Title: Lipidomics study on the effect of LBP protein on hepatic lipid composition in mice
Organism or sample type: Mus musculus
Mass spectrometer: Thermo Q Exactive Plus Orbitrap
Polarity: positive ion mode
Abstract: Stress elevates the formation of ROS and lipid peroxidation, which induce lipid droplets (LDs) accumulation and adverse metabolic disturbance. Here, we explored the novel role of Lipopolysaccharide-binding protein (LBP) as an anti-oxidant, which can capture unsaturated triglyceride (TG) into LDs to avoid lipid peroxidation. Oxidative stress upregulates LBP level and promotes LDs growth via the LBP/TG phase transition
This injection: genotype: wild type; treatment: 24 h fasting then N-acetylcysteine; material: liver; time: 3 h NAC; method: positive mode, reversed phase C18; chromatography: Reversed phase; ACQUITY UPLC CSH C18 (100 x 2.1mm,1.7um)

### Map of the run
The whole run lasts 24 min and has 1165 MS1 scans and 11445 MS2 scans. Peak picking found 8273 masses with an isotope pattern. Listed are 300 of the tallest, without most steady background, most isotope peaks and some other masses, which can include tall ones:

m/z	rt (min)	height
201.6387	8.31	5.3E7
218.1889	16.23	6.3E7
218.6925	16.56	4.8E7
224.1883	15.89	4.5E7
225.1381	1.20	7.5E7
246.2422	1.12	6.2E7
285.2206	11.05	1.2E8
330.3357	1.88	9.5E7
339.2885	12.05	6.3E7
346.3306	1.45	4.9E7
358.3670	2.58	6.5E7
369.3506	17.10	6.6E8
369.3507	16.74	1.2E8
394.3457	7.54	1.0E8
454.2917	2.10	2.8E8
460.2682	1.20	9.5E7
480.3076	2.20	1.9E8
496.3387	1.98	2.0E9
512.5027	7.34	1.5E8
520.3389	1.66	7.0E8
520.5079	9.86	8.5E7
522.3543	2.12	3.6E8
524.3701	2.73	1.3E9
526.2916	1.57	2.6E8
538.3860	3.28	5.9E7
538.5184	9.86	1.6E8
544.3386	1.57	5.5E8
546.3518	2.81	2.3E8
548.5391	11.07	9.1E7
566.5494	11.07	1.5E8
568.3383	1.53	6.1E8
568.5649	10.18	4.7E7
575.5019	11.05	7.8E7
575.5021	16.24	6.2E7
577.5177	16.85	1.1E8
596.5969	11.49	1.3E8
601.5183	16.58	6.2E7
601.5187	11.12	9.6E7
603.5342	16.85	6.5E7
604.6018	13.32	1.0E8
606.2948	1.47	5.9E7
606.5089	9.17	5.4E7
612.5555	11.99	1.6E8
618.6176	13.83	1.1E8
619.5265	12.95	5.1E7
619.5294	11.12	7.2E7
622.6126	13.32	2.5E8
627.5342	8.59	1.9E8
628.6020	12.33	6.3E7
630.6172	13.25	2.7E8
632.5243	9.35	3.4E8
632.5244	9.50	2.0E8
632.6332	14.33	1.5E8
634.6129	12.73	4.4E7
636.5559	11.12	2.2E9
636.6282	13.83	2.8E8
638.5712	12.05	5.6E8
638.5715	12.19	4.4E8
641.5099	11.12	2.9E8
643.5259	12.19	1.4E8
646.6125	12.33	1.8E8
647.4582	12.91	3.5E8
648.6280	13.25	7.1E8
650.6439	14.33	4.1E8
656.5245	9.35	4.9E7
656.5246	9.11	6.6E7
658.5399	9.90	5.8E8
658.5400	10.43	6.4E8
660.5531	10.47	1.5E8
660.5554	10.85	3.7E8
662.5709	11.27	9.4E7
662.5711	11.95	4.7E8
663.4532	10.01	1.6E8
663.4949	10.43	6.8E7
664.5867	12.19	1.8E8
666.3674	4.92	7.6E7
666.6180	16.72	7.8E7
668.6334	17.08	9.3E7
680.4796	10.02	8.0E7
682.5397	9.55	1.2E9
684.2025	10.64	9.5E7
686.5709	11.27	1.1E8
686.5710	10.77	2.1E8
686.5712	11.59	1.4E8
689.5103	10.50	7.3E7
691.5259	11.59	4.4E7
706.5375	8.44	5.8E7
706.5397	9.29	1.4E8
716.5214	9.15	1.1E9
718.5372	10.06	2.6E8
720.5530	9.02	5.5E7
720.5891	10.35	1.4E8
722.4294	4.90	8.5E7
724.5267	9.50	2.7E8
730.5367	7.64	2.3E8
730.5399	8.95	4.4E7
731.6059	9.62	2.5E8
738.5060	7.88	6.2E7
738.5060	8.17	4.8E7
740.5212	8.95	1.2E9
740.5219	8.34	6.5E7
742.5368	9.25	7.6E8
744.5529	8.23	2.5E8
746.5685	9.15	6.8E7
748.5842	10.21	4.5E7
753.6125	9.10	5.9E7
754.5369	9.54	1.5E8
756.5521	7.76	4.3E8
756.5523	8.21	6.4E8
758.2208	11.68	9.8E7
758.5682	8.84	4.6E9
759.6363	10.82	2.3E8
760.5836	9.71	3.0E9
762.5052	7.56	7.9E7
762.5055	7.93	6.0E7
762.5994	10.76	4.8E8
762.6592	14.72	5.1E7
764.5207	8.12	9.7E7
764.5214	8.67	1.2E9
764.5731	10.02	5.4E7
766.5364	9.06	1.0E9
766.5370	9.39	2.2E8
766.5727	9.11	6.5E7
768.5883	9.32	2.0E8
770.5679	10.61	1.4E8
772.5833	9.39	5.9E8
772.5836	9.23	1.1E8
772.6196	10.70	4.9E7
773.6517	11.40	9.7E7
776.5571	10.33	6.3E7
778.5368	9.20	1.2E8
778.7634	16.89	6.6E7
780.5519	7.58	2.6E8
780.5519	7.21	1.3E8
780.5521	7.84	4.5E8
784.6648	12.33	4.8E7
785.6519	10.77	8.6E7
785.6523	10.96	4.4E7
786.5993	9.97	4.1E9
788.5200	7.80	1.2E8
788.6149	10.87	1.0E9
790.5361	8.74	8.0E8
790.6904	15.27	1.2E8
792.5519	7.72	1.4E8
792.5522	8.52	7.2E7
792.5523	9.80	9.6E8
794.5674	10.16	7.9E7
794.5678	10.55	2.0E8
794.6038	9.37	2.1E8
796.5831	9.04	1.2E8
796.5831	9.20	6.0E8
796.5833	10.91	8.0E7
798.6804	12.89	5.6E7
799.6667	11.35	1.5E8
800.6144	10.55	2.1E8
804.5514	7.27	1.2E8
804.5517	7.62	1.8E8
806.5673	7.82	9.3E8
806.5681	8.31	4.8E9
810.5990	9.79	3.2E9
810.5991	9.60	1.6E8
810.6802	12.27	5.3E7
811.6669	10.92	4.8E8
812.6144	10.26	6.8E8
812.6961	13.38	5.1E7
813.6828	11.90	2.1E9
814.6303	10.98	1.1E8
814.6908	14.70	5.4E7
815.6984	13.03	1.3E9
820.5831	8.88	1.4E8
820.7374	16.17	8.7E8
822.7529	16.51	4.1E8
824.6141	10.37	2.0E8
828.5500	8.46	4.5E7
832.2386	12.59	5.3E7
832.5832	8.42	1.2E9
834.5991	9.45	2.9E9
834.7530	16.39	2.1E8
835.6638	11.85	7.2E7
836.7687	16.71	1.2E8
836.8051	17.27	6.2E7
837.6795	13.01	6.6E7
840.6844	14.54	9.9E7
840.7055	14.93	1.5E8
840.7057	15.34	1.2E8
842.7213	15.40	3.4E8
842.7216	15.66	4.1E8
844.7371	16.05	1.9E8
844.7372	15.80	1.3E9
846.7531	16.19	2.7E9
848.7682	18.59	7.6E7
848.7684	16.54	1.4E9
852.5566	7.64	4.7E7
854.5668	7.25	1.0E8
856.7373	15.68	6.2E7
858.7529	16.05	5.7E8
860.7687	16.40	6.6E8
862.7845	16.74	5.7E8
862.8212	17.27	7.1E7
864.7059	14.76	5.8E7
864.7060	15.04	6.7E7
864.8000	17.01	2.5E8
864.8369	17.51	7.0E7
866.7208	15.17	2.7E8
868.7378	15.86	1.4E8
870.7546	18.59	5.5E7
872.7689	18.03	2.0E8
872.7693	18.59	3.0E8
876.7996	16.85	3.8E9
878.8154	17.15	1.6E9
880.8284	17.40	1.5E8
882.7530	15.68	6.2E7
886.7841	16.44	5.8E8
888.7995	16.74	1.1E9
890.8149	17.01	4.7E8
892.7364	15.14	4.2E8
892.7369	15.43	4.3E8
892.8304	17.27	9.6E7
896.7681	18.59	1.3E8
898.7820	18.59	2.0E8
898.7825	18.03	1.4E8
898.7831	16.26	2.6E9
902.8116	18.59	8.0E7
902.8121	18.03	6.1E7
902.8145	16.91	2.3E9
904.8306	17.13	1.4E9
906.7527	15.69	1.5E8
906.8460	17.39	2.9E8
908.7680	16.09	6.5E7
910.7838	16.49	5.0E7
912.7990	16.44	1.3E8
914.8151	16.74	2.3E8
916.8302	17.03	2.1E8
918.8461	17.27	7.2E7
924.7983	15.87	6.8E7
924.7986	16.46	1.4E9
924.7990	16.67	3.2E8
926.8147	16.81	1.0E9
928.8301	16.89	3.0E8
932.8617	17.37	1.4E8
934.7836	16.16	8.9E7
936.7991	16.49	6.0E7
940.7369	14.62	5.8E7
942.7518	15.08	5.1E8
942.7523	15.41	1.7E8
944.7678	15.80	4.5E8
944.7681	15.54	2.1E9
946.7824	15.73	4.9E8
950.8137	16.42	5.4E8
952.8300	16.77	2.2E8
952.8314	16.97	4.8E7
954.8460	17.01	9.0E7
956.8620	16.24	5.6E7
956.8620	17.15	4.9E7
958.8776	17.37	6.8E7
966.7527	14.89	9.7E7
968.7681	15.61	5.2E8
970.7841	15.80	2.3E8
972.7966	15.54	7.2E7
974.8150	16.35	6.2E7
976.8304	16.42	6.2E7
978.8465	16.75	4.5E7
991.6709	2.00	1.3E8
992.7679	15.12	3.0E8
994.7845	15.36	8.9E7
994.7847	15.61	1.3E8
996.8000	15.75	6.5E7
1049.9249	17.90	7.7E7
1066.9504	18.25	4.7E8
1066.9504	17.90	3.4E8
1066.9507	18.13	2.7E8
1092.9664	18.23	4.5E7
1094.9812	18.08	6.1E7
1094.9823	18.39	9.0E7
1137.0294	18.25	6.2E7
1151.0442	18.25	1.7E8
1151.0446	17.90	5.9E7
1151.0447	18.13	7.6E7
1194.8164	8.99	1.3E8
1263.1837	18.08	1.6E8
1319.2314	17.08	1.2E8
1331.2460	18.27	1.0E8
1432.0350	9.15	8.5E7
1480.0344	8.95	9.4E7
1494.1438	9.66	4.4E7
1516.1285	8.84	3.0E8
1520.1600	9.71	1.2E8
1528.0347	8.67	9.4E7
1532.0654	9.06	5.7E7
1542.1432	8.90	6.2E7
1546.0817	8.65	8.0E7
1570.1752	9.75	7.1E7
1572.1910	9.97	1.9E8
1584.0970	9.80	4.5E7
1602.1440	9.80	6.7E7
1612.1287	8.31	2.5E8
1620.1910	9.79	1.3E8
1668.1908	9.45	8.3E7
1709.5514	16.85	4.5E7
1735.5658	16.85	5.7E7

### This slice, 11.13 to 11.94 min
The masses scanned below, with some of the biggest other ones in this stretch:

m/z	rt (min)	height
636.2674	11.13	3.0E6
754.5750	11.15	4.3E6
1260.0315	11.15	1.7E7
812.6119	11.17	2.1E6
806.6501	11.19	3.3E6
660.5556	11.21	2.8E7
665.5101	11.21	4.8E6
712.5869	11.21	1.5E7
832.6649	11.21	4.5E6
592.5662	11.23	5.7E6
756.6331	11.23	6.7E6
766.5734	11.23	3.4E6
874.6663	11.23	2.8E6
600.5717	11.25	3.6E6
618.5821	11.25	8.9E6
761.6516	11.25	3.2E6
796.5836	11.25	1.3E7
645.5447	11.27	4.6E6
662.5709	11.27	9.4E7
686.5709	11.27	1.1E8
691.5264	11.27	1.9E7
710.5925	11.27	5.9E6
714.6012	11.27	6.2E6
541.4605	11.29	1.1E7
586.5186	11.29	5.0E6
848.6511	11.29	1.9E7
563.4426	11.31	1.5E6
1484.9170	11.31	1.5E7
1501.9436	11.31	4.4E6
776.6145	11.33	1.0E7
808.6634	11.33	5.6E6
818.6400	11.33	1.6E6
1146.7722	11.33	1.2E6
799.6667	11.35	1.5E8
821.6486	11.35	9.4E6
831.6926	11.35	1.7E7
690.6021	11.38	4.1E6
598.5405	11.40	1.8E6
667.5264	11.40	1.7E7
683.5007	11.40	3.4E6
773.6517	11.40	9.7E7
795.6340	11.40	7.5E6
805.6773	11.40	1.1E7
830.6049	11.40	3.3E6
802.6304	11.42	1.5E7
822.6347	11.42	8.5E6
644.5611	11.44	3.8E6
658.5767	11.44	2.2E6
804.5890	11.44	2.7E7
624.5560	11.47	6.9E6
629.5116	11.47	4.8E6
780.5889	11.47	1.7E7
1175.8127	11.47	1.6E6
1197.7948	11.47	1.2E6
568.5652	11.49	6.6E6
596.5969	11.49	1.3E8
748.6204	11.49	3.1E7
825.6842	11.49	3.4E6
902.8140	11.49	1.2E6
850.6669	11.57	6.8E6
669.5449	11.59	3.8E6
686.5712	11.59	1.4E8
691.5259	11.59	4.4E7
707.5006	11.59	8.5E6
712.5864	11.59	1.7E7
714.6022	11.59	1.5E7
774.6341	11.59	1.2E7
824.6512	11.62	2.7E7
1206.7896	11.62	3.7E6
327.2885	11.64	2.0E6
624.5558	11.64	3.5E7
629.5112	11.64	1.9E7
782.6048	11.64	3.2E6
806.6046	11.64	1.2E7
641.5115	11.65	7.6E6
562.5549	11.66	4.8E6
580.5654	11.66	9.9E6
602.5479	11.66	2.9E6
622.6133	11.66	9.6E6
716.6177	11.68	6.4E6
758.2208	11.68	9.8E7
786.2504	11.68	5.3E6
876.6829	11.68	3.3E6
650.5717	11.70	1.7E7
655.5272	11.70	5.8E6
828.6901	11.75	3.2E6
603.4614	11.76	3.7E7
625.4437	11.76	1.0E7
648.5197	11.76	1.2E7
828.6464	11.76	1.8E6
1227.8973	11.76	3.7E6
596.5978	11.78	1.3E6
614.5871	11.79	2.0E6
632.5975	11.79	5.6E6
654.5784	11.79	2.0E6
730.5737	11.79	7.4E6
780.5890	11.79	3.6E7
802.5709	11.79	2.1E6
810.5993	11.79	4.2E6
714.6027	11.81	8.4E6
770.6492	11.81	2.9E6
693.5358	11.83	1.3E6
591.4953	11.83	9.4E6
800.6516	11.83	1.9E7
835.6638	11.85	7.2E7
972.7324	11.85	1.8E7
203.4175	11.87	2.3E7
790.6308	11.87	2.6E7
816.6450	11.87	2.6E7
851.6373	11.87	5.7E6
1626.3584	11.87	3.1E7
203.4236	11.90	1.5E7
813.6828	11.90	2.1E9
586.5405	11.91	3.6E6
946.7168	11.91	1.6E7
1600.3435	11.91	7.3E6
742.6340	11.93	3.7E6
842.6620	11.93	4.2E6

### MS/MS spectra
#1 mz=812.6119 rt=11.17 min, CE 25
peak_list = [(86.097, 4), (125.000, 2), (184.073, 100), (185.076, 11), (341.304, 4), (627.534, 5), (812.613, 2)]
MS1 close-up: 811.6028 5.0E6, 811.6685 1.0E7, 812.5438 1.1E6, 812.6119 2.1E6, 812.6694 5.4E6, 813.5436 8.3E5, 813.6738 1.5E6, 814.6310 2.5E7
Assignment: Lipid PC 38:3 (C46H86NO8P, [M+H]+); chains and positions are not fixed.
Peak formulas, by exact mass:
- 86.097 C5H12N+
- 184.073 C5H15NO4P+
- 627.534 C41H71O4+
- 812.613 C46H87NO8P+ (precursor)

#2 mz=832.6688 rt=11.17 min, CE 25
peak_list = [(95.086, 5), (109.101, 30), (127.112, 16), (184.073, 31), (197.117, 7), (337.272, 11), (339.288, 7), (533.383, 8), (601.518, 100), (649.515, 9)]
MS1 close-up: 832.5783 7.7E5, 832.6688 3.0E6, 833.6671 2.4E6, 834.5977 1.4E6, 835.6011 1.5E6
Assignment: Small ions: 109.101 C8H13+, 95.086 C7H11+.

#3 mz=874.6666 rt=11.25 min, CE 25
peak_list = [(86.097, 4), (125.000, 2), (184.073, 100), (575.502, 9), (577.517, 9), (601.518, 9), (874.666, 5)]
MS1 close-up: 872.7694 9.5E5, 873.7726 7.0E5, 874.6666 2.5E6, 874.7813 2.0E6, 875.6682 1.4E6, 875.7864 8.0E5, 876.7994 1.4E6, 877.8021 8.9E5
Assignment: Lipid: PC O-44:7 (C52H92NO7P, [M+H]+). Only the total of carbons and double bonds is known.
Peak formulas, by exact mass:
- 86.097 C5H12N+
- 184.073 C5H15NO4P+
- 575.502 C37H67O4+
- 601.518 C39H69O4+
- 874.666 C52H93NO7P+ (precursor)

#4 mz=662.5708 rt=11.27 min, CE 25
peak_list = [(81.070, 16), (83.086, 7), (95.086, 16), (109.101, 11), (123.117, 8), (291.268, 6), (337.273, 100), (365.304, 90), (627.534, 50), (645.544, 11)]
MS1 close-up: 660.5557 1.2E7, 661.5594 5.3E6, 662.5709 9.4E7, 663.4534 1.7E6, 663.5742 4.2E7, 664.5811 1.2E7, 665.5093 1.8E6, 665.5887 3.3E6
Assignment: The fragments point to diacylglycerol: DG 18:2_20:2, C41H72O5, [M+NH4]+.
Peak formulas, by exact mass:
- 81.070 C6H9+
- 83.086 C6H11+
- 95.086 C7H11+
- 109.101 C8H13+
- 123.117 C9H15+
- 291.268 C20H35O+
- 627.534 C41H71O4+ (H2O + NH3 lost)
- 645.544 C41H73O5+ (NH3 lost)

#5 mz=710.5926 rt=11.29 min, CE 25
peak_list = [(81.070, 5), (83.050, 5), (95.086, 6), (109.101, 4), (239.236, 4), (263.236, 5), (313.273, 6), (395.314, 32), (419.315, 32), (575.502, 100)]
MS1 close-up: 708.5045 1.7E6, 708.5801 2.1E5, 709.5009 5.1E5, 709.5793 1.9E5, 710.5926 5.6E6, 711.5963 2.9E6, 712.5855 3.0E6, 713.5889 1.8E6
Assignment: Best ion formula, uncertain: C42H80NO7+.
Peak formulas, by exact mass:
- 81.070 C6H9+
- 83.050 C5H7O+
- 95.086 C7H11+
- 109.101 C8H13+
- 575.502 C37H67O4+

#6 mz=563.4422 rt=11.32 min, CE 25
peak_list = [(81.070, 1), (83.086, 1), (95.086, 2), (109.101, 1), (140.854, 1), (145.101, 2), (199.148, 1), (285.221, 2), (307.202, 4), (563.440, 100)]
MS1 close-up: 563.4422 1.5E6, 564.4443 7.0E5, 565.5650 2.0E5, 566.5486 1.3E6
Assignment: Small ions: 145.101 C11H13+, 109.101 C8H13+, 95.086 C7H11+, 83.086 C6H11+, 81.070 C6H9+.

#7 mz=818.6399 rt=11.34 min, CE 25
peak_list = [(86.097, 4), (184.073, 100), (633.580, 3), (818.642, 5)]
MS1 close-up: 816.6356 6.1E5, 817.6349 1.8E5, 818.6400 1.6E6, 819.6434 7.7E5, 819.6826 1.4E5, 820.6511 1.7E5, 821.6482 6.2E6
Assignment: The ion is C47H90NNaO6P+. Another ion of the same compound would help confirm this.

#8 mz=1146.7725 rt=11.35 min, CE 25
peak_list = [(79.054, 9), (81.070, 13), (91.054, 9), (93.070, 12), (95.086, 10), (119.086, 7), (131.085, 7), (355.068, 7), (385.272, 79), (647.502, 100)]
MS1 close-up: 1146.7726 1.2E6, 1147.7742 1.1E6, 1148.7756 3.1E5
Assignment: Small ions: 131.085 C10H11+, 119.086 C9H11+, 95.086 C7H11+, 93.070 C7H9+, 91.054 C7H7+, 81.070 C6H9+, 79.054 C6H7+.

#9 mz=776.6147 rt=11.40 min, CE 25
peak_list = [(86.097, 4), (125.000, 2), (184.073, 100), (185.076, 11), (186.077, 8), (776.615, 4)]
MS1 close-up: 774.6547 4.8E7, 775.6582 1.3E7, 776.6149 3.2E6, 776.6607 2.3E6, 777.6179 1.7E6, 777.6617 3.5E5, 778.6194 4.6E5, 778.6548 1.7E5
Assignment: Lipid: PC 35:0 (C43H86NO8P, [M+H]+).
Peak formulas, by exact mass:
- 184.073 C5H15NO4P+
- 776.615 C43H87NO8P+ (precursor)

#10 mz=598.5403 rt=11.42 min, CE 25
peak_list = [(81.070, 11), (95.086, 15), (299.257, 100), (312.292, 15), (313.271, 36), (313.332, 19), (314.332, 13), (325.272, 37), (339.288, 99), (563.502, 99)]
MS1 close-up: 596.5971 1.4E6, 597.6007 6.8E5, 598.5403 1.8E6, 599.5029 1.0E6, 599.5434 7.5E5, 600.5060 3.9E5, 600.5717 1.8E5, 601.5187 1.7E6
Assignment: Fragments are those of a diacylglycerol. Mass fits DG 33:1, C36H68O5, as [M+NH4]+. Only the total of carbons and double bonds is known.
Peak formulas, by exact mass:
- 81.070 C6H9+
- 95.086 C7H11+
- 312.292 C19H38NO2+
- 563.502 C36H67O4+ (H2O + NH3 lost)

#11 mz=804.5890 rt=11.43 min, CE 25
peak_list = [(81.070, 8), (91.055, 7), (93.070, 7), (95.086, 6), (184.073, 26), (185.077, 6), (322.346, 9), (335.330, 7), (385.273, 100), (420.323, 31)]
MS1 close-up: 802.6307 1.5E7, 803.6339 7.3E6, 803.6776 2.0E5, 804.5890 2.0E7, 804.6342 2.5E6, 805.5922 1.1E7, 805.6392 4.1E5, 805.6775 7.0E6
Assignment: C47H82NO7P, [M+H]+: PE O-42:7 or an isomer (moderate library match). Class: ether phosphatidylethanolamine.
Peak formulas, by exact mass:
- 91.055 C7H7+
- 93.070 C7H9+
- 95.086 C7H11+
- 184.073 C5H15NO4P+
- 385.273 C18H42O6P+
- 420.323 C22H47NO4P+

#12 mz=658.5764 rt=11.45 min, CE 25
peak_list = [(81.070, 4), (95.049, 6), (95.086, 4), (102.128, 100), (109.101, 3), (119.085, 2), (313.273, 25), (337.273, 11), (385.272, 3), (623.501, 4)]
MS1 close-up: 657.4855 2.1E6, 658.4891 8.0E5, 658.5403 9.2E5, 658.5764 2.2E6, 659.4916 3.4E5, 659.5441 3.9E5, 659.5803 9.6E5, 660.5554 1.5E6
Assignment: Tentative formulas, best first: C42H76NO4+ 0.88. Under C42H76NO4+: assigned product ions: 337.273 C21H37O3+, 313.273 C19H37O3+, 95.086 C7H11+, 95.049 C6H7O+.

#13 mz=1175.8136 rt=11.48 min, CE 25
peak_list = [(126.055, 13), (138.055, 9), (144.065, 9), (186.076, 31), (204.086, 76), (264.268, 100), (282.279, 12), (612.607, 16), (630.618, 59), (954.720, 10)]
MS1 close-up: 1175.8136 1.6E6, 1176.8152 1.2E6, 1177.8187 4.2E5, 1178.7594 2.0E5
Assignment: Tentatively GA2 d18:1/24:1, CCCCCCCCC=CCCCCCCCCCCCCCC(=O)NC(COC1OC(CO)C(OC2OC(CO)C(OC3OC(CO)C(O)C(O)C3NC(C)=O)C(O)C2O)C(O)C1O)C(O)C=CCCCCCCCCCCCCC or a related isomer (C62H114N2O18, [M+H]+). Class: Sphingolipids.
Structure candidates for C62H114N2O18 [M+H]+, most likely first:
- GA2 d18:1/24:1, CCCCCCCCC=CCCCCCCCCCCCCCC(=O)NC(COC1OC(CO)C(OC2OC(CO)C(OC3OC(CO)C(O)C(O)C3NC(C)=O)C(O)C2O)C(O)C1O)C(O)C=CCCCCCCCCCCCCC 0.11
- CCCCCCCCC=CCCCCCCCCCCCCCC(=O)NC(COC1OC(CO)C(OC2OC(CO)C(O)C(OC3OC(CO)C(O)C(O)C3NC(C)=O)C2O)C(O)C1O)C(O)C=CCCCCCCCCCCCCC 0.09
- none of these 0.80
Peak formulas, by exact mass:
- 126.055 C6H8NO2+
- 138.055 C7H8NO2+
- 144.065 C6H10NO3+
- 186.076 C8H12NO4+
- 204.086 C8H14NO5+
- 264.268 C18H34N+
- 282.279 C18H36NO+

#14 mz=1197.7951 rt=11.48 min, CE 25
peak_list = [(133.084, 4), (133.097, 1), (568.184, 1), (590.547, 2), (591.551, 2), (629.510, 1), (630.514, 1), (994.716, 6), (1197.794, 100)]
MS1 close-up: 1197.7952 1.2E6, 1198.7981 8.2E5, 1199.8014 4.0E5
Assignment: Elutes with scan 13, and together they fit one molecule, C62H114N2O18, as [M+H]+ there and [M+Na]+ here. So this ion is probably C62H114N2NaO18+.

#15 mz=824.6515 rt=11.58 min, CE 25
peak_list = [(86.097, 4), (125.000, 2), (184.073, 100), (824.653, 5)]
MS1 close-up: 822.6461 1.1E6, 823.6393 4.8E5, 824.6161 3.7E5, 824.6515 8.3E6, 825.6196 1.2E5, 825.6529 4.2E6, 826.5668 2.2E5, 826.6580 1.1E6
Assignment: C48H91NO7P+; most likely C48H90NO7P as [M+H]+. No structure assigned. Class: Glycerophospholipids.
Peak formulas, by exact mass:
- 184.073 C5H15NO4P+
- 824.653 C48H91NO7P+ (precursor)

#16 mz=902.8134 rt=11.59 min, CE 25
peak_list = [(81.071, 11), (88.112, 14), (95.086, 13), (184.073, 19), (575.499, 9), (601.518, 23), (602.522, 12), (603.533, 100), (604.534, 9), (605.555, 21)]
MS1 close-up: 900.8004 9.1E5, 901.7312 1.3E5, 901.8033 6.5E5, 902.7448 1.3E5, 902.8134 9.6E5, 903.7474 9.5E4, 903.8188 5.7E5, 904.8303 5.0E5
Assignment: The ion is C57H108NO6+.

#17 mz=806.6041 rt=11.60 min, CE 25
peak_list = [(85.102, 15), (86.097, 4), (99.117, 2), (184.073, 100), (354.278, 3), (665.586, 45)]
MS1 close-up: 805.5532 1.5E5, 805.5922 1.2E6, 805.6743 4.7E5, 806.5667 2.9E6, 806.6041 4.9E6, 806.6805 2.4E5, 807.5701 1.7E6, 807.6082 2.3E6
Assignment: The ion is C47H85NO7P+. Class: Glycerophospholipids.
Peak formulas, by exact mass:
- 85.102 C6H13+
- 184.073 C5H15NO4P+

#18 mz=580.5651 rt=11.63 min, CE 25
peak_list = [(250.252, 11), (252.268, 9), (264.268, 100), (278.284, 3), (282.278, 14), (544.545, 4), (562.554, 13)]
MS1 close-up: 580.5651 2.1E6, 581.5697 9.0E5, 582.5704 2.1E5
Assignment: ceramide; Cer 18:1;O2/19:0; C37H73NO3; [M+H]+. Double-bond positions are not determined.
Peak formulas, by exact mass:
- 562.554 C37H72NO2+ (H2O lost)

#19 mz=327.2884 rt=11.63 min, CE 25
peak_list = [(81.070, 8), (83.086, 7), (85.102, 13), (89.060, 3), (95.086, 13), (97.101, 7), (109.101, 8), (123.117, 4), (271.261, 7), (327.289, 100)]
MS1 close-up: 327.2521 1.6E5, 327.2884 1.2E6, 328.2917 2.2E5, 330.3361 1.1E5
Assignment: The ion is C20H39O3+.
Peak formulas, by exact mass:
- 81.070 C6H9+
- 83.086 C6H11+
- 85.102 C6H13+
- 95.086 C7H11+
- 97.101 C7H13+
- 109.101 C8H13+
- 123.117 C9H15+
- 327.289 C20H39O3+ (precursor)

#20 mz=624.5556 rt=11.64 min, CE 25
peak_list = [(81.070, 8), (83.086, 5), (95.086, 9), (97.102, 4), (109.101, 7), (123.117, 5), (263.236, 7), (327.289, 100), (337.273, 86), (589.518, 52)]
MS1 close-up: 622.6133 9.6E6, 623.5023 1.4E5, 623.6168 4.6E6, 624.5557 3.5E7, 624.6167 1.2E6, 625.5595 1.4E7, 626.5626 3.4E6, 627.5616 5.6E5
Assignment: diacylglycerol; DG 17:0_18:2; C38H70O5; [M+NH4]+. Chain lengths come from the fragments; sn-positions and double-bond positions are open.
Peak formulas, by exact mass:
- 81.070 C6H9+
- 83.086 C6H11+
- 95.086 C7H11+
- 97.102 C7H13+
- 109.101 C8H13+
- 123.117 C9H15+
- 263.236 C18H31O+
- 589.518 C38H69O4+ (H2O + NH3 lost)

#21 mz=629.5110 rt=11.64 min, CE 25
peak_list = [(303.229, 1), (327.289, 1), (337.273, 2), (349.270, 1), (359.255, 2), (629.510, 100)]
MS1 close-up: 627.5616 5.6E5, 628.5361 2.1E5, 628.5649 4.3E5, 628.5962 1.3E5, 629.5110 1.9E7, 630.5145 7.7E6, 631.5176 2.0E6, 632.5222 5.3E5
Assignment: Elutes with scan 20, and the two masses fit one molecule, C38H70O5, as [M+NH4]+ there and [M+Na]+ here. That would make the ion C38H70NaO5+.
Peak formulas, by exact mass:
- 303.229 C18H32NaO2+
- 359.255 C21H36NaO3+
- 629.510 C38H70NaO5+ (precursor)

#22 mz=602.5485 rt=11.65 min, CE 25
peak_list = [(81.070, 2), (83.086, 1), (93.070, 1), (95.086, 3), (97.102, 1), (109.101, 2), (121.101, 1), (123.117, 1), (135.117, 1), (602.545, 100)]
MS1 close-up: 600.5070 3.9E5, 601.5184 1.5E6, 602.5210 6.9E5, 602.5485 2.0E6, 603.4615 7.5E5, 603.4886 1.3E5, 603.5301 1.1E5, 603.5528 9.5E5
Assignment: Comes out with scan 18, and the two masses fit one molecule, C37H73NO3, as [M+H]+ there and [M+Na]+ here. Without that clue: Small ions: 135.117 C10H15+, 123.117 C9H15+, 121.101 C9H13+, 109.101 C8H13+, 97.102 C7H13+, 95.086 C7H11+, 93.070 C7H9+, 83.086 C6H11+, 81.070 C6H9+.

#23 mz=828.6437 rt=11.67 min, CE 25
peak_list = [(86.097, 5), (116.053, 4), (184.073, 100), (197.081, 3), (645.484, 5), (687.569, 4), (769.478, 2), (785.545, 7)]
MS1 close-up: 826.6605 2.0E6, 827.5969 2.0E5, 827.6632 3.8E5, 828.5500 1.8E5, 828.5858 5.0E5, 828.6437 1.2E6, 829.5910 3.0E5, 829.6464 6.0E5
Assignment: The ion is C47H91NO8P+. Class: Glycerophospholipids.
Peak formulas, by exact mass:
- 86.097 C5H12N+
- 184.073 C5H15NO4P+
- 645.484 C36H70O7P+
- 687.569 C40H80O6P+

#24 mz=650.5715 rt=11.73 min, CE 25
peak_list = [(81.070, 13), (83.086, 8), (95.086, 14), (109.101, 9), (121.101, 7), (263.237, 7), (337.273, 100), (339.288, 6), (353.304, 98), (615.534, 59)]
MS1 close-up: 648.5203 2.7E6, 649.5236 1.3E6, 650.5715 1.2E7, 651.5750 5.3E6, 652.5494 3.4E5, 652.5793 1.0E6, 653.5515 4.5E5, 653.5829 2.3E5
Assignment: Level 3: DG 18:2_19:1 | C40H72O5 | [M+NH4]+. Chain lengths come from the fragments; sn-positions and double-bond positions are open.
Peak formulas, by exact mass:
- 81.070 C6H9+
- 83.086 C6H11+
- 95.086 C7H11+
- 109.101 C8H13+
- 121.101 C9H13+
- 263.237 C18H31O+
- 615.534 C40H71O4+ (H2O + NH3 lost)

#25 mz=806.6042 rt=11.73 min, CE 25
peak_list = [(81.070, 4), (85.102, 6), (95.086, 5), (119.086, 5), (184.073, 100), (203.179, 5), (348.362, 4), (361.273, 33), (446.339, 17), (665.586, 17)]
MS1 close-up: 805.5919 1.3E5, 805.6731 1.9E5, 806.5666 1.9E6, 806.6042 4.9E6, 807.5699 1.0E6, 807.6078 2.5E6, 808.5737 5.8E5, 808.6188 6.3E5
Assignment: Best ion formula, uncertain: C47H85NO7P+. Class: Glycerophospholipids.
Peak formulas, by exact mass:
- 81.070 C6H9+
- 85.102 C6H13+
- 95.086 C7H11+
- 119.086 C9H11+
- 184.073 C5H15NO4P+
- 348.362 C24H46N+
- 446.339 C24H49NO4P+

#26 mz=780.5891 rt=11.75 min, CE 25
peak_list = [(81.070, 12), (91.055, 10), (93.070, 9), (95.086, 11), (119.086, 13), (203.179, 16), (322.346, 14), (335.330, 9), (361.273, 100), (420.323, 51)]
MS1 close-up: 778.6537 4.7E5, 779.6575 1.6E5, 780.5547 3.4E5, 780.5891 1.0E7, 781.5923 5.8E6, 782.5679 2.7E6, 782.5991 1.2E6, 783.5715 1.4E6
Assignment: The ion is C45H83NO7P+.

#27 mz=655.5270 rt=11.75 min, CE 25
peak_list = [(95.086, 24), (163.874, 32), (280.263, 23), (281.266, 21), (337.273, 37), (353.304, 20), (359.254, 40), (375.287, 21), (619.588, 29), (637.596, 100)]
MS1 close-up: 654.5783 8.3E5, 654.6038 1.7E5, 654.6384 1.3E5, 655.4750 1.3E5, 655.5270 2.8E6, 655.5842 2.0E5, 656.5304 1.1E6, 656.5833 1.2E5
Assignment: Elutes with scan 24, and together they fit one molecule, C40H72O5, as [M+NH4]+ there and [M+Na]+ here. The ion is then C40H72NaO5+.

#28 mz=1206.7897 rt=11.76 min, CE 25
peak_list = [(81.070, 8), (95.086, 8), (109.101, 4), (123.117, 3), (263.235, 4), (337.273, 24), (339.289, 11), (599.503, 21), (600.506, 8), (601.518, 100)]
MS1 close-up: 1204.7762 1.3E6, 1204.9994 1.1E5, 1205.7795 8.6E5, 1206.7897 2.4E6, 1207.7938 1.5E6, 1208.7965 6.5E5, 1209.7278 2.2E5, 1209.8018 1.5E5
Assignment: Best ion formula, uncertain: C63H118NO16P2+. Another ion of the same compound would help confirm this. Some main peaks are unassigned, so the spectrum may be mixed.

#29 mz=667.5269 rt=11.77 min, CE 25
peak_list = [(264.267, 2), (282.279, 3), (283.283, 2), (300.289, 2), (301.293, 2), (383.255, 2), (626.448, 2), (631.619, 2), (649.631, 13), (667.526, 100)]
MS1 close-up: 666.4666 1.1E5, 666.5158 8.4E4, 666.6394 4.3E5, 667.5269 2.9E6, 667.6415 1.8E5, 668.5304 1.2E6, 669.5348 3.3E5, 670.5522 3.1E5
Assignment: Best ion formula, uncertain: C41H72NaO5+. This scan alone may not settle the call.

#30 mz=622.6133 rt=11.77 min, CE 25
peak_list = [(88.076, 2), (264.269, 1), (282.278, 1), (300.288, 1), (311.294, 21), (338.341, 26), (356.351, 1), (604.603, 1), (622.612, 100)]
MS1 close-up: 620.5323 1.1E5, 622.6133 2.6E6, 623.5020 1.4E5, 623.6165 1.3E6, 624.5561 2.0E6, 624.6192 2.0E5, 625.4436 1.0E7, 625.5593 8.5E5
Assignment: The ion is C40H80NO3+. Class: Fatty Acyls.
Peak formulas, by exact mass:
- 88.076 C4H10NO+
- 264.269 C18H34N+
- 311.294 C20H39O2+
- 338.341 C22H44NO+
- 356.351 C22H46NO2+
- 622.612 C40H80NO3+ (precursor)

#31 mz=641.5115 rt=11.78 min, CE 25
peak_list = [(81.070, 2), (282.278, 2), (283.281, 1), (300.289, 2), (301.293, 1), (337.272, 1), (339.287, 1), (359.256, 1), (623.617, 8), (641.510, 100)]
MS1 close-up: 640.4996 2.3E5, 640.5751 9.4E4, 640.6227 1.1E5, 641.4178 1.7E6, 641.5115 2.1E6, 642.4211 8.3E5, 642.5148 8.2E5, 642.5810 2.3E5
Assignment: The ion is C39H70NaO5+. This scan alone may not settle the call.

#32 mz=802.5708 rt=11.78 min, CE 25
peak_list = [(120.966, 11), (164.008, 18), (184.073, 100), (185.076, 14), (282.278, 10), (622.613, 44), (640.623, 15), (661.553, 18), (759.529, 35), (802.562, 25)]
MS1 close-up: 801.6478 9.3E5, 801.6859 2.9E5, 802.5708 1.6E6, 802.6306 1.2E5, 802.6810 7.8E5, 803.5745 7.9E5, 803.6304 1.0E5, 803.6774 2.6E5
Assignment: The ion is C45H82NNaO7P+. Class: Glycerophospholipids. Another ion of the same compound would help confirm this.
Peak formulas, by exact mass:
- 164.008 C2H8NNaO4P+
- 282.278 C18H36NO+
- 622.613 C40H80NO3+
- 661.553 C43H74NaO3+
- 759.529 C43H77NaO7P+ (C2H5N lost)

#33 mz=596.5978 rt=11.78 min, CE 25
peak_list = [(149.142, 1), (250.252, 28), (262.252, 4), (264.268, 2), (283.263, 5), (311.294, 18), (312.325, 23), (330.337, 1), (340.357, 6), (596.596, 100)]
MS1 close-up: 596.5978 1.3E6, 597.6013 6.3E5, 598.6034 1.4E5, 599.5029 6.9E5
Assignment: The ion is C38H78NO3+. This scan alone may not settle the call.

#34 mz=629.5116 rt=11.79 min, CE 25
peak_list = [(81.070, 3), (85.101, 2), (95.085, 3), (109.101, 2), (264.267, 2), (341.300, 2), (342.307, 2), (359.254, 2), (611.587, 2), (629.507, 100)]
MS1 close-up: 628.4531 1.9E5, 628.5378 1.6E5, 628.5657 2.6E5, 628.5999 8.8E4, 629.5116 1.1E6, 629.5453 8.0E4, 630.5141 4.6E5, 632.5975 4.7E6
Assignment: Elutes with scan 20, and the two masses fit one molecule, C38H70O5, as [M+NH4]+ there and [M+Na]+ here. Going by this scan only: Small ions: 95.085 C7H11+, 85.101 C6H13+, 81.070 C6H9+.

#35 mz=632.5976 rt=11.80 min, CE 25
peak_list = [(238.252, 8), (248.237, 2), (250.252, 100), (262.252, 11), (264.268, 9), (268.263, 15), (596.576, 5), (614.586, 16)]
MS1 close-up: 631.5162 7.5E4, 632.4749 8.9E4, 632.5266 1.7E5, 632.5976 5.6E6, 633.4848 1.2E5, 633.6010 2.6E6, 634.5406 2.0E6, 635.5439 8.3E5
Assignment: Tentatively the lipid Cer 41:3;O2 (C41H77NO3, [M+H]+).
Peak formulas, by exact mass:
- 250.252 C17H32N+
- 264.268 C18H34N+
- 268.263 C17H34NO+
- 596.576 C41H74NO+ (2 H2O lost)
- 614.586 C41H76NO2+ (H2O lost)

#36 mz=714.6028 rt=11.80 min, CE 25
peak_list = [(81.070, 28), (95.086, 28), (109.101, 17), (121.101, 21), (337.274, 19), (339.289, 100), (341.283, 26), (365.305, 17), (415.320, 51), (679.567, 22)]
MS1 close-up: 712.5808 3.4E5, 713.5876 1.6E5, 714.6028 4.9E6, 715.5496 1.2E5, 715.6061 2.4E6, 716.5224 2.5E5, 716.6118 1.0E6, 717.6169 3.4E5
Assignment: The fragments point to diacylglycerol: DG 18:1_24:5, C45H76O5, [M+NH4]+. Chain lengths come from the fragments; sn-positions and double-bond positions are open.
Peak formulas, by exact mass:
- 81.070 C6H9+
- 95.086 C7H11+
- 109.101 C8H13+
- 121.101 C9H13+
- 337.274 C21H37O3+
- 339.289 C21H39O3+
- 365.305 C23H41O3+
- 415.320 C27H43O3+
- 679.567 C45H75O4+ (H2O + NH3 lost)

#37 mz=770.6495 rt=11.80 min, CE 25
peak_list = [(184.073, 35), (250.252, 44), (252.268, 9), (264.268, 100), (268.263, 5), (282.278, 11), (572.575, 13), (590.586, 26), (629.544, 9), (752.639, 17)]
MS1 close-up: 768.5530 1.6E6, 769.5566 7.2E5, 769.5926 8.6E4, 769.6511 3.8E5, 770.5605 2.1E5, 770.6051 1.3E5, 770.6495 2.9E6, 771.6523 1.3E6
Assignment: HexCer 39:1;O2, C45H87NO8, [M+H]+; hexosylceramide by its class-specific fragments. Sum composition; the individual chains are not resolved.
Peak formulas, by exact mass:
- 250.252 C17H32N+
- 252.268 C17H34N+
- 264.268 C18H34N+
- 268.263 C17H34NO+
- 282.278 C18H36NO+
- 572.575 C39H74NO+
- 590.586 C39H76NO2+
- 752.639 C45H86NO7+ (H2O lost)

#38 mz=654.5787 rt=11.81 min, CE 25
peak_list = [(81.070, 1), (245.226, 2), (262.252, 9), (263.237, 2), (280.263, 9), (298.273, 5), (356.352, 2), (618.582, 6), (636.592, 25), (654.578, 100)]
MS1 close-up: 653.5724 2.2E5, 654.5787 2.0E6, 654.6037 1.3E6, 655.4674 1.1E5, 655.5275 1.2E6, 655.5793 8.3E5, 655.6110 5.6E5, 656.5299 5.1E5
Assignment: Elutes with scan 35, and the two masses fit one molecule, C41H77NO3, as [M+H]+ there and [M+Na]+ here. So this ion is probably C41H77NNaO3+.

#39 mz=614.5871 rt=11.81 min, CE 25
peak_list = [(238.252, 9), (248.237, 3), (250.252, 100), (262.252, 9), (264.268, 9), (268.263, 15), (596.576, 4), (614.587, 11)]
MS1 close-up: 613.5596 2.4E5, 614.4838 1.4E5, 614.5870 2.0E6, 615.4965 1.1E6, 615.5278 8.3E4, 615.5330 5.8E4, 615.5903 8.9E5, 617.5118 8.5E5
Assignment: Elutes with scan 35, and together they fit one molecule, C41H77NO3, as [M+H]+ there and [M+H-H2O]+ here. So this ion is probably C41H76NO2+.
Peak formulas, by exact mass:
- 238.252 C16H32N+
- 250.252 C17H32N+
- 262.252 C18H32N+
- 264.268 C18H34N+
- 596.576 C41H74NO+ (H2O lost)
- 614.587 C41H76NO2+ (precursor)

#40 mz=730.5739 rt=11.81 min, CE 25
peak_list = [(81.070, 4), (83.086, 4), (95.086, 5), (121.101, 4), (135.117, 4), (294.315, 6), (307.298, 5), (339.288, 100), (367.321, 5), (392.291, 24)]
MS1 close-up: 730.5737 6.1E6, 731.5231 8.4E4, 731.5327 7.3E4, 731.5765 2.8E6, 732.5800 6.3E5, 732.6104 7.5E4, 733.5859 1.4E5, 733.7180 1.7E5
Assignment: The ion is C41H81NO7P+.

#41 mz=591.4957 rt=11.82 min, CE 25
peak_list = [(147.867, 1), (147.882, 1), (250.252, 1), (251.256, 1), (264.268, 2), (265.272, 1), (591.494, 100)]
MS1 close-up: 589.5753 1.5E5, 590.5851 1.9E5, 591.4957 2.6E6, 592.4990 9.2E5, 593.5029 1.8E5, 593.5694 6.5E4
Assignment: The ion is C35H68NaO5+. Another ion of the same compound would help confirm this.

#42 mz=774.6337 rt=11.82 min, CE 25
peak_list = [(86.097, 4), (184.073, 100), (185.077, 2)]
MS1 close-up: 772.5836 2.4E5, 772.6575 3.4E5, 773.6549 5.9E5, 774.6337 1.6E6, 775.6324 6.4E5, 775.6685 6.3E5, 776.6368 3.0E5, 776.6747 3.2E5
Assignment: Lipid PC O-36:1 (C44H88NO7P, [M+H]+); chains and positions are not fixed. This scan alone may not settle the call.
Peak formulas, by exact mass:
- 184.073 C5H15NO4P+

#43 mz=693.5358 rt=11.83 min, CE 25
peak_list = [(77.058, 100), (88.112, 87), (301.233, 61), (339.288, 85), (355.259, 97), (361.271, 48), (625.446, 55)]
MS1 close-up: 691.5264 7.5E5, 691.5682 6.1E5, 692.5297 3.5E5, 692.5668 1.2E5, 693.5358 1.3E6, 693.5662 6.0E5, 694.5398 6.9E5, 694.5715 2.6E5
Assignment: Best ion formula, uncertain: C43H72NaO5+. What was isolated is the M+2 isotope of that ion.

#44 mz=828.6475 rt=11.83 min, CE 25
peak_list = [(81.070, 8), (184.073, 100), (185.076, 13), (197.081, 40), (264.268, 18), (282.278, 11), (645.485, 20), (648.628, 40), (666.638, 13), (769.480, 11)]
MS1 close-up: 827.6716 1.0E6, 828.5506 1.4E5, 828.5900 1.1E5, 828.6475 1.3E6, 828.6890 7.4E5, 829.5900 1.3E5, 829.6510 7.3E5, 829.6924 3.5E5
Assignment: Best ion formula, uncertain: C47H91NO8P+.
Peak formulas, by exact mass:
- 81.070 C6H9+
- 184.073 C5H15NO4P+
- 197.081 C10H13O4+
- 264.268 C18H34N+
- 645.485 C36H70O7P+
- 648.628 C42H82NO3+

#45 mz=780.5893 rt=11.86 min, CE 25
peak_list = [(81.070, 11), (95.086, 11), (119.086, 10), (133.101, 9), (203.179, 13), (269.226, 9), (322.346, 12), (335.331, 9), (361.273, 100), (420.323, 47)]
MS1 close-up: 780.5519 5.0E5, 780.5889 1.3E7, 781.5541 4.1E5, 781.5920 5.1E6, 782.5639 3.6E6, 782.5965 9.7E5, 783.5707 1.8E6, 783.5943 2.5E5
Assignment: The ion is C45H83NO7P+.

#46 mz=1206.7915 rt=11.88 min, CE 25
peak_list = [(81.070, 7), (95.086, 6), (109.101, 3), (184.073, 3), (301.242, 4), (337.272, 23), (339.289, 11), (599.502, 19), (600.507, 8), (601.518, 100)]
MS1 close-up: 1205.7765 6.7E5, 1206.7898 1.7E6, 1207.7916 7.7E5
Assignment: Best ion formula, uncertain: C63H118NO16P2+. Some main peaks are unassigned, so the spectrum may be mixed.

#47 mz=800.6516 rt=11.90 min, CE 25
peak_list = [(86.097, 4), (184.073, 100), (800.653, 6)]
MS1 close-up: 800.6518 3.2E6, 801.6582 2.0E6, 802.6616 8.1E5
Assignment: C46H91NO7P+; most likely C46H90NO7P as [M+H]+. No structure assigned. Class: Glycerophospholipids.
Peak formulas, by exact mass:
- 184.073 C5H15NO4P+
- 800.653 C46H91NO7P+ (precursor)

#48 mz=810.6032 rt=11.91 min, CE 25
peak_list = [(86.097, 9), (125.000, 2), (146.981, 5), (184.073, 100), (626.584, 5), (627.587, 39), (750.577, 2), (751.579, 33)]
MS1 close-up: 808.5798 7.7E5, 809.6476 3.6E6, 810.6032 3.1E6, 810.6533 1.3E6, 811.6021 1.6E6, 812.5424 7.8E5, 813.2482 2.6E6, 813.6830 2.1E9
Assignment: C46H85NO8P+; most likely C46H84NO8P as [M+H]+. No structure assigned. Class: Glycerophospholipids.
Peak formulas, by exact mass:
- 86.097 C5H12N+
- 184.073 C5H15NO4P+
- 627.587 C39H80O3P+

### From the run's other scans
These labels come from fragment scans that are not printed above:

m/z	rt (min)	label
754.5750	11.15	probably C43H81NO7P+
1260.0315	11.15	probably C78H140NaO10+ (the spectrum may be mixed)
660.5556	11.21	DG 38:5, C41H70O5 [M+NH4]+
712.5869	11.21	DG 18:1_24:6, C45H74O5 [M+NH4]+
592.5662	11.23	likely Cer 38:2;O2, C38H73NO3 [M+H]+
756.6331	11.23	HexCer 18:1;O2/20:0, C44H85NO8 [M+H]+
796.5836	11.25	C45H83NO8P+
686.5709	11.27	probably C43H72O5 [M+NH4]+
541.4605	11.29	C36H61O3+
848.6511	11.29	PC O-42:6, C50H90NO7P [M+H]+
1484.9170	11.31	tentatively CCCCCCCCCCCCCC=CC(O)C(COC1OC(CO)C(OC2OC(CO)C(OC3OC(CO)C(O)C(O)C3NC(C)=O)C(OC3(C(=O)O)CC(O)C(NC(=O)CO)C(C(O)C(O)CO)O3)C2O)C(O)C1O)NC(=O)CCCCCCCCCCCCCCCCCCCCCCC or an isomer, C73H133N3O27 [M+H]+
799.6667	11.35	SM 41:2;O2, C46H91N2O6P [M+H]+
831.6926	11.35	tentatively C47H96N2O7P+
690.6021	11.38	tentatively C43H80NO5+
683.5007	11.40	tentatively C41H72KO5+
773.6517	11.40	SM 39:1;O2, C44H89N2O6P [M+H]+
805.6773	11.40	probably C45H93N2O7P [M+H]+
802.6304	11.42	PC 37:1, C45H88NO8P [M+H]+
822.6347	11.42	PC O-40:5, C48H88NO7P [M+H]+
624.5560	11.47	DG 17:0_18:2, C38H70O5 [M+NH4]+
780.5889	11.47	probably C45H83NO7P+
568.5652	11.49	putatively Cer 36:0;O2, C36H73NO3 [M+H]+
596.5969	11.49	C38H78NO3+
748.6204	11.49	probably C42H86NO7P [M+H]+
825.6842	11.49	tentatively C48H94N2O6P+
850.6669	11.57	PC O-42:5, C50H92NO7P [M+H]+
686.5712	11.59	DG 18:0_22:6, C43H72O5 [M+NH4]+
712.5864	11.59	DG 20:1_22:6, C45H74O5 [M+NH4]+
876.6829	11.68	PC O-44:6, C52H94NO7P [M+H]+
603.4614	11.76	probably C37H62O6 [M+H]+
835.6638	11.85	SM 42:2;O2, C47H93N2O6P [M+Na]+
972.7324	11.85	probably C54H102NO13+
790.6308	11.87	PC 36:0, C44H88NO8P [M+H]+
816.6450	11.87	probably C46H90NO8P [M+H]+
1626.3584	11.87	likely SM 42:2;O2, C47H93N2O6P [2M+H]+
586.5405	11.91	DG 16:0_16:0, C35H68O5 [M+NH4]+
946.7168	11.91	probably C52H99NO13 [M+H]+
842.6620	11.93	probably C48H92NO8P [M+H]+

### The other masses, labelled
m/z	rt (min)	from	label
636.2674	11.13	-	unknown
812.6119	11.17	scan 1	PC 38:3, C46H86NO8P [M+H]+
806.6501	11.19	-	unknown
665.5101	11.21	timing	probably [M+Na]+ of the molecule that gives 660.5556 (DG 38:5)
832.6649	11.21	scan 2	unknown
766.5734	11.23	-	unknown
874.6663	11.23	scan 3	PC O-44:7, C52H92NO7P [M+H]+
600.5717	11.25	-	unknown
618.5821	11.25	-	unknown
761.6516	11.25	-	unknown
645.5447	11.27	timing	probably [M+H]+ of the molecule that gives 662.5709 (DG 18:2_20:2)
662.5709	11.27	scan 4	DG 18:2_20:2, C41H72O5 [M+NH4]+
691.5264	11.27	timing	probably [M+Na]+ of the molecule that gives 686.5709 (C43H72O5)
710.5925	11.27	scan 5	tentatively C42H80NO7+
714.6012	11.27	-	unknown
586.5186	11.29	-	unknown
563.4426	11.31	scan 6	unknown
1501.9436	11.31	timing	probably [M+NH4]+ of the molecule that gives 1484.9170 (C73H133N3O27)
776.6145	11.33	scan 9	PC 35:0, C43H86NO8P [M+H]+
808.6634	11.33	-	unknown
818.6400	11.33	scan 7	probably C47H90NNaO6P+
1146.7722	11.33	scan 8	unknown
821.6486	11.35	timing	probably [M+Na]+ of the molecule that gives 799.6667 (SM 41:2;O2)
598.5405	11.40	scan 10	DG 33:1, C36H68O5 [M+NH4]+
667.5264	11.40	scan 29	tentatively C41H72NaO5+
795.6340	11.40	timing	probably [M+Na]+ of the molecule that gives 773.6517 (SM 39:1;O2)
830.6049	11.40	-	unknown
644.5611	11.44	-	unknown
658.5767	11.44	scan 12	unknown
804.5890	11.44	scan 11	tentatively PE O-42:7 or an isomer, C47H82NO7P [M+H]+
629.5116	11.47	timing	probably [M+Na]+ of the molecule that gives 624.5560 (DG 17:0_18:2)
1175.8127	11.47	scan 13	tentatively GA2 d18:1/24:1 or an isomer, C62H114N2O18 [M+H]+
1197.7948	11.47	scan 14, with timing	probably [M+Na]+ of the molecule that gives 1175.8127 (tentatively GA2 d18:1/24:1 or an isomer)
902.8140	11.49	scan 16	probably C57H108NO6+
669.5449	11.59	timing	probably [M+H]+ of the molecule that gives 686.5712 (DG 18:0_22:6)
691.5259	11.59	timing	probably [M+Na]+ of the molecule that gives 686.5712 (DG 18:0_22:6)
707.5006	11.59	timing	probably [M+K]+ of the molecule that gives 686.5712 (DG 18:0_22:6)
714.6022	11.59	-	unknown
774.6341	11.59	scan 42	likely PC O-36:1, C44H88NO7P [M+H]+
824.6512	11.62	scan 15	probably C48H90NO7P [M+H]+
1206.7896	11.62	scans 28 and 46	tentatively C63H118NO16P2+ (the spectrum may be mixed)
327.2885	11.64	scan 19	C20H39O3+
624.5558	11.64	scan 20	DG 17:0_18:2, C38H70O5 [M+NH4]+
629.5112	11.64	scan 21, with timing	probably [M+Na]+ of the molecule that gives 624.5558 (DG 17:0_18:2)
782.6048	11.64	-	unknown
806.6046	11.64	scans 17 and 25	C47H85NO7P+
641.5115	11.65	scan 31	probably C39H70NaO5+
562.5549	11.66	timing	probably [M+H-H2O]+ of the molecule that gives 580.5654 (Cer 18:1;O2/19:0)
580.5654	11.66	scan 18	Cer 18:1;O2/19:0, C37H73NO3 [M+H]+
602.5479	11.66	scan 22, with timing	probably [M+Na]+ of the molecule that gives 580.5654 (Cer 18:1;O2/19:0)
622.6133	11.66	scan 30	C40H80NO3+
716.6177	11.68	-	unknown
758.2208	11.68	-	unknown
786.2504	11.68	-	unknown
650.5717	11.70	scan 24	DG 18:2_19:1, C40H72O5 [M+NH4]+
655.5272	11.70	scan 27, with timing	probably [M+Na]+ of the molecule that gives 650.5717 (DG 18:2_19:1)
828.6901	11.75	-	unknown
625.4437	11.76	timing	probably [M+Na]+ of the molecule that gives 603.4614 (C37H62O6)
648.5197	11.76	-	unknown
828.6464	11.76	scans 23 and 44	C47H91NO8P+
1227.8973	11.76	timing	probably [2M+Na]+ of the molecule that gives 603.4614 (C37H62O6)
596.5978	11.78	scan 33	probably C38H78NO3+
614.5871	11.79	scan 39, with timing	probably [M+H-H2O]+ of the molecule that gives 632.5975 (tentatively Cer 41:3;O2)
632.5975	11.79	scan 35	tentatively Cer 41:3;O2, C41H77NO3 [M+H]+
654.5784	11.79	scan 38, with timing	probably [M+Na]+ of the molecule that gives 632.5975 (tentatively Cer 41:3;O2)
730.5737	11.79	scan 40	probably C41H81NO7P+
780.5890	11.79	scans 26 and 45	probably C45H83NO7P+
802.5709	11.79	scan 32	probably C45H82NNaO7P+
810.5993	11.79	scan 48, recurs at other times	probably C46H84NO8P [M+H]+ (perhaps background, or a peak's tail)
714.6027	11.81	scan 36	DG 18:1_24:5, C45H76O5 [M+NH4]+
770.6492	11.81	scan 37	HexCer 39:1;O2, C45H87NO8 [M+H]+
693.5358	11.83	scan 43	perhaps an isotope peak of C43H72NaO5+
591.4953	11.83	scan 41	probably C35H68NaO5+
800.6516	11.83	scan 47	probably C46H90NO7P [M+H]+
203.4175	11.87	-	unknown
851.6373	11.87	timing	probably [M+K]+ of the molecule that gives 835.6638 (SM 42:2;O2)
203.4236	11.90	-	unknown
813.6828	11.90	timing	probably [M+H]+ of the molecule that gives 1626.3584 (likely SM 42:2;O2)
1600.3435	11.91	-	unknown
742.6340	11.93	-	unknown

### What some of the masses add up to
- At 11.21 min, 2 masses probably come from one molecule, DG 38:5 (C41H70O5): 660.5556 [M+NH4]+ and 665.5101 [M+Na]+.
- At 11.27 min, 2 masses probably come from one molecule, DG 18:2_20:2 (C41H72O5): 662.5709 [M+NH4]+ and 645.5447 [M+H]+.
- At 11.27 min, 2 masses probably come from one molecule, C43H72O5: 686.5709 [M+NH4]+ and 691.5264 [M+Na]+.
- At 11.31 min, 2 masses probably come from one molecule, tentatively CCCCCCCCCCCCCC=CC(O)C(COC1OC(CO)C(OC2OC(CO)C(OC3OC(CO)C(O)C(O)C3NC(C)=O)C(OC3(C(=O)O)CC(O)C(NC(=O)CO)C(C(O)C(O)CO)O3)C2O)C(O)C1O)NC(=O)CCCCCCCCCCCCCCCCCCCCCCC or an isomer (C73H133N3O27): 1484.9170 [M+H]+ and 1501.9436 [M+NH4]+.
- At 11.35 min, 2 masses probably come from one molecule, SM 41:2;O2 (C46H91N2O6P): 799.6667 [M+H]+ and 821.6486 [M+Na]+.
- At 11.40 min, 2 masses probably come from one molecule, SM 39:1;O2 (C44H89N2O6P): 773.6517 [M+H]+ and 795.6340 [M+Na]+.
- At 11.47 min, 2 masses probably come from one molecule, DG 17:0_18:2 (C38H70O5): 624.5560 [M+NH4]+ and 629.5116 [M+Na]+.
- At 11.47 min, 2 masses probably come from one molecule, tentatively GA2 d18:1/24:1 or an isomer (C62H114N2O18): 1175.8127 [M+H]+ and 1197.7948 [M+Na]+.
- At 11.59 min, 4 masses probably come from one molecule, DG 18:0_22:6 (C43H72O5): 686.5712 [M+NH4]+, 669.5449 [M+H]+, 691.5259 [M+Na]+ and 707.5006 [M+K]+.
- At 11.64 min, 2 masses probably come from one molecule, DG 17:0_18:2 (C38H70O5): 624.5558 [M+NH4]+ and 629.5112 [M+Na]+.
- At 11.66 min, 3 masses probably come from one molecule, Cer 18:1;O2/19:0 (C37H73NO3): 580.5654 [M+H]+, 602.5479 [M+Na]+ and 562.5549 [M+H-H2O]+.
- At 11.70 min, 2 masses probably come from one molecule, DG 18:2_19:1 (C40H72O5): 650.5717 [M+NH4]+ and 655.5272 [M+Na]+.
- At 11.76 min, 3 masses probably come from one molecule, C37H62O6: 603.4614 [M+H]+, 625.4437 [M+Na]+ and 1227.8973 [2M+Na]+.
- At 11.79 min, 3 masses probably come from one molecule, tentatively Cer 41:3;O2 (C41H77NO3): 632.5975 [M+H]+, 654.5784 [M+Na]+ and 614.5871 [M+H-H2O]+.
- At 11.85 min, 2 masses probably come from one molecule, SM 42:2;O2 (C47H93N2O6P): 835.6638 [M+Na]+ and 851.6373 [M+K]+.
- At 11.87 min, 2 masses probably come from one molecule, likely SM 42:2;O2 (C47H93N2O6P): 1626.3584 [2M+H]+ and 813.6828 [M+H]+.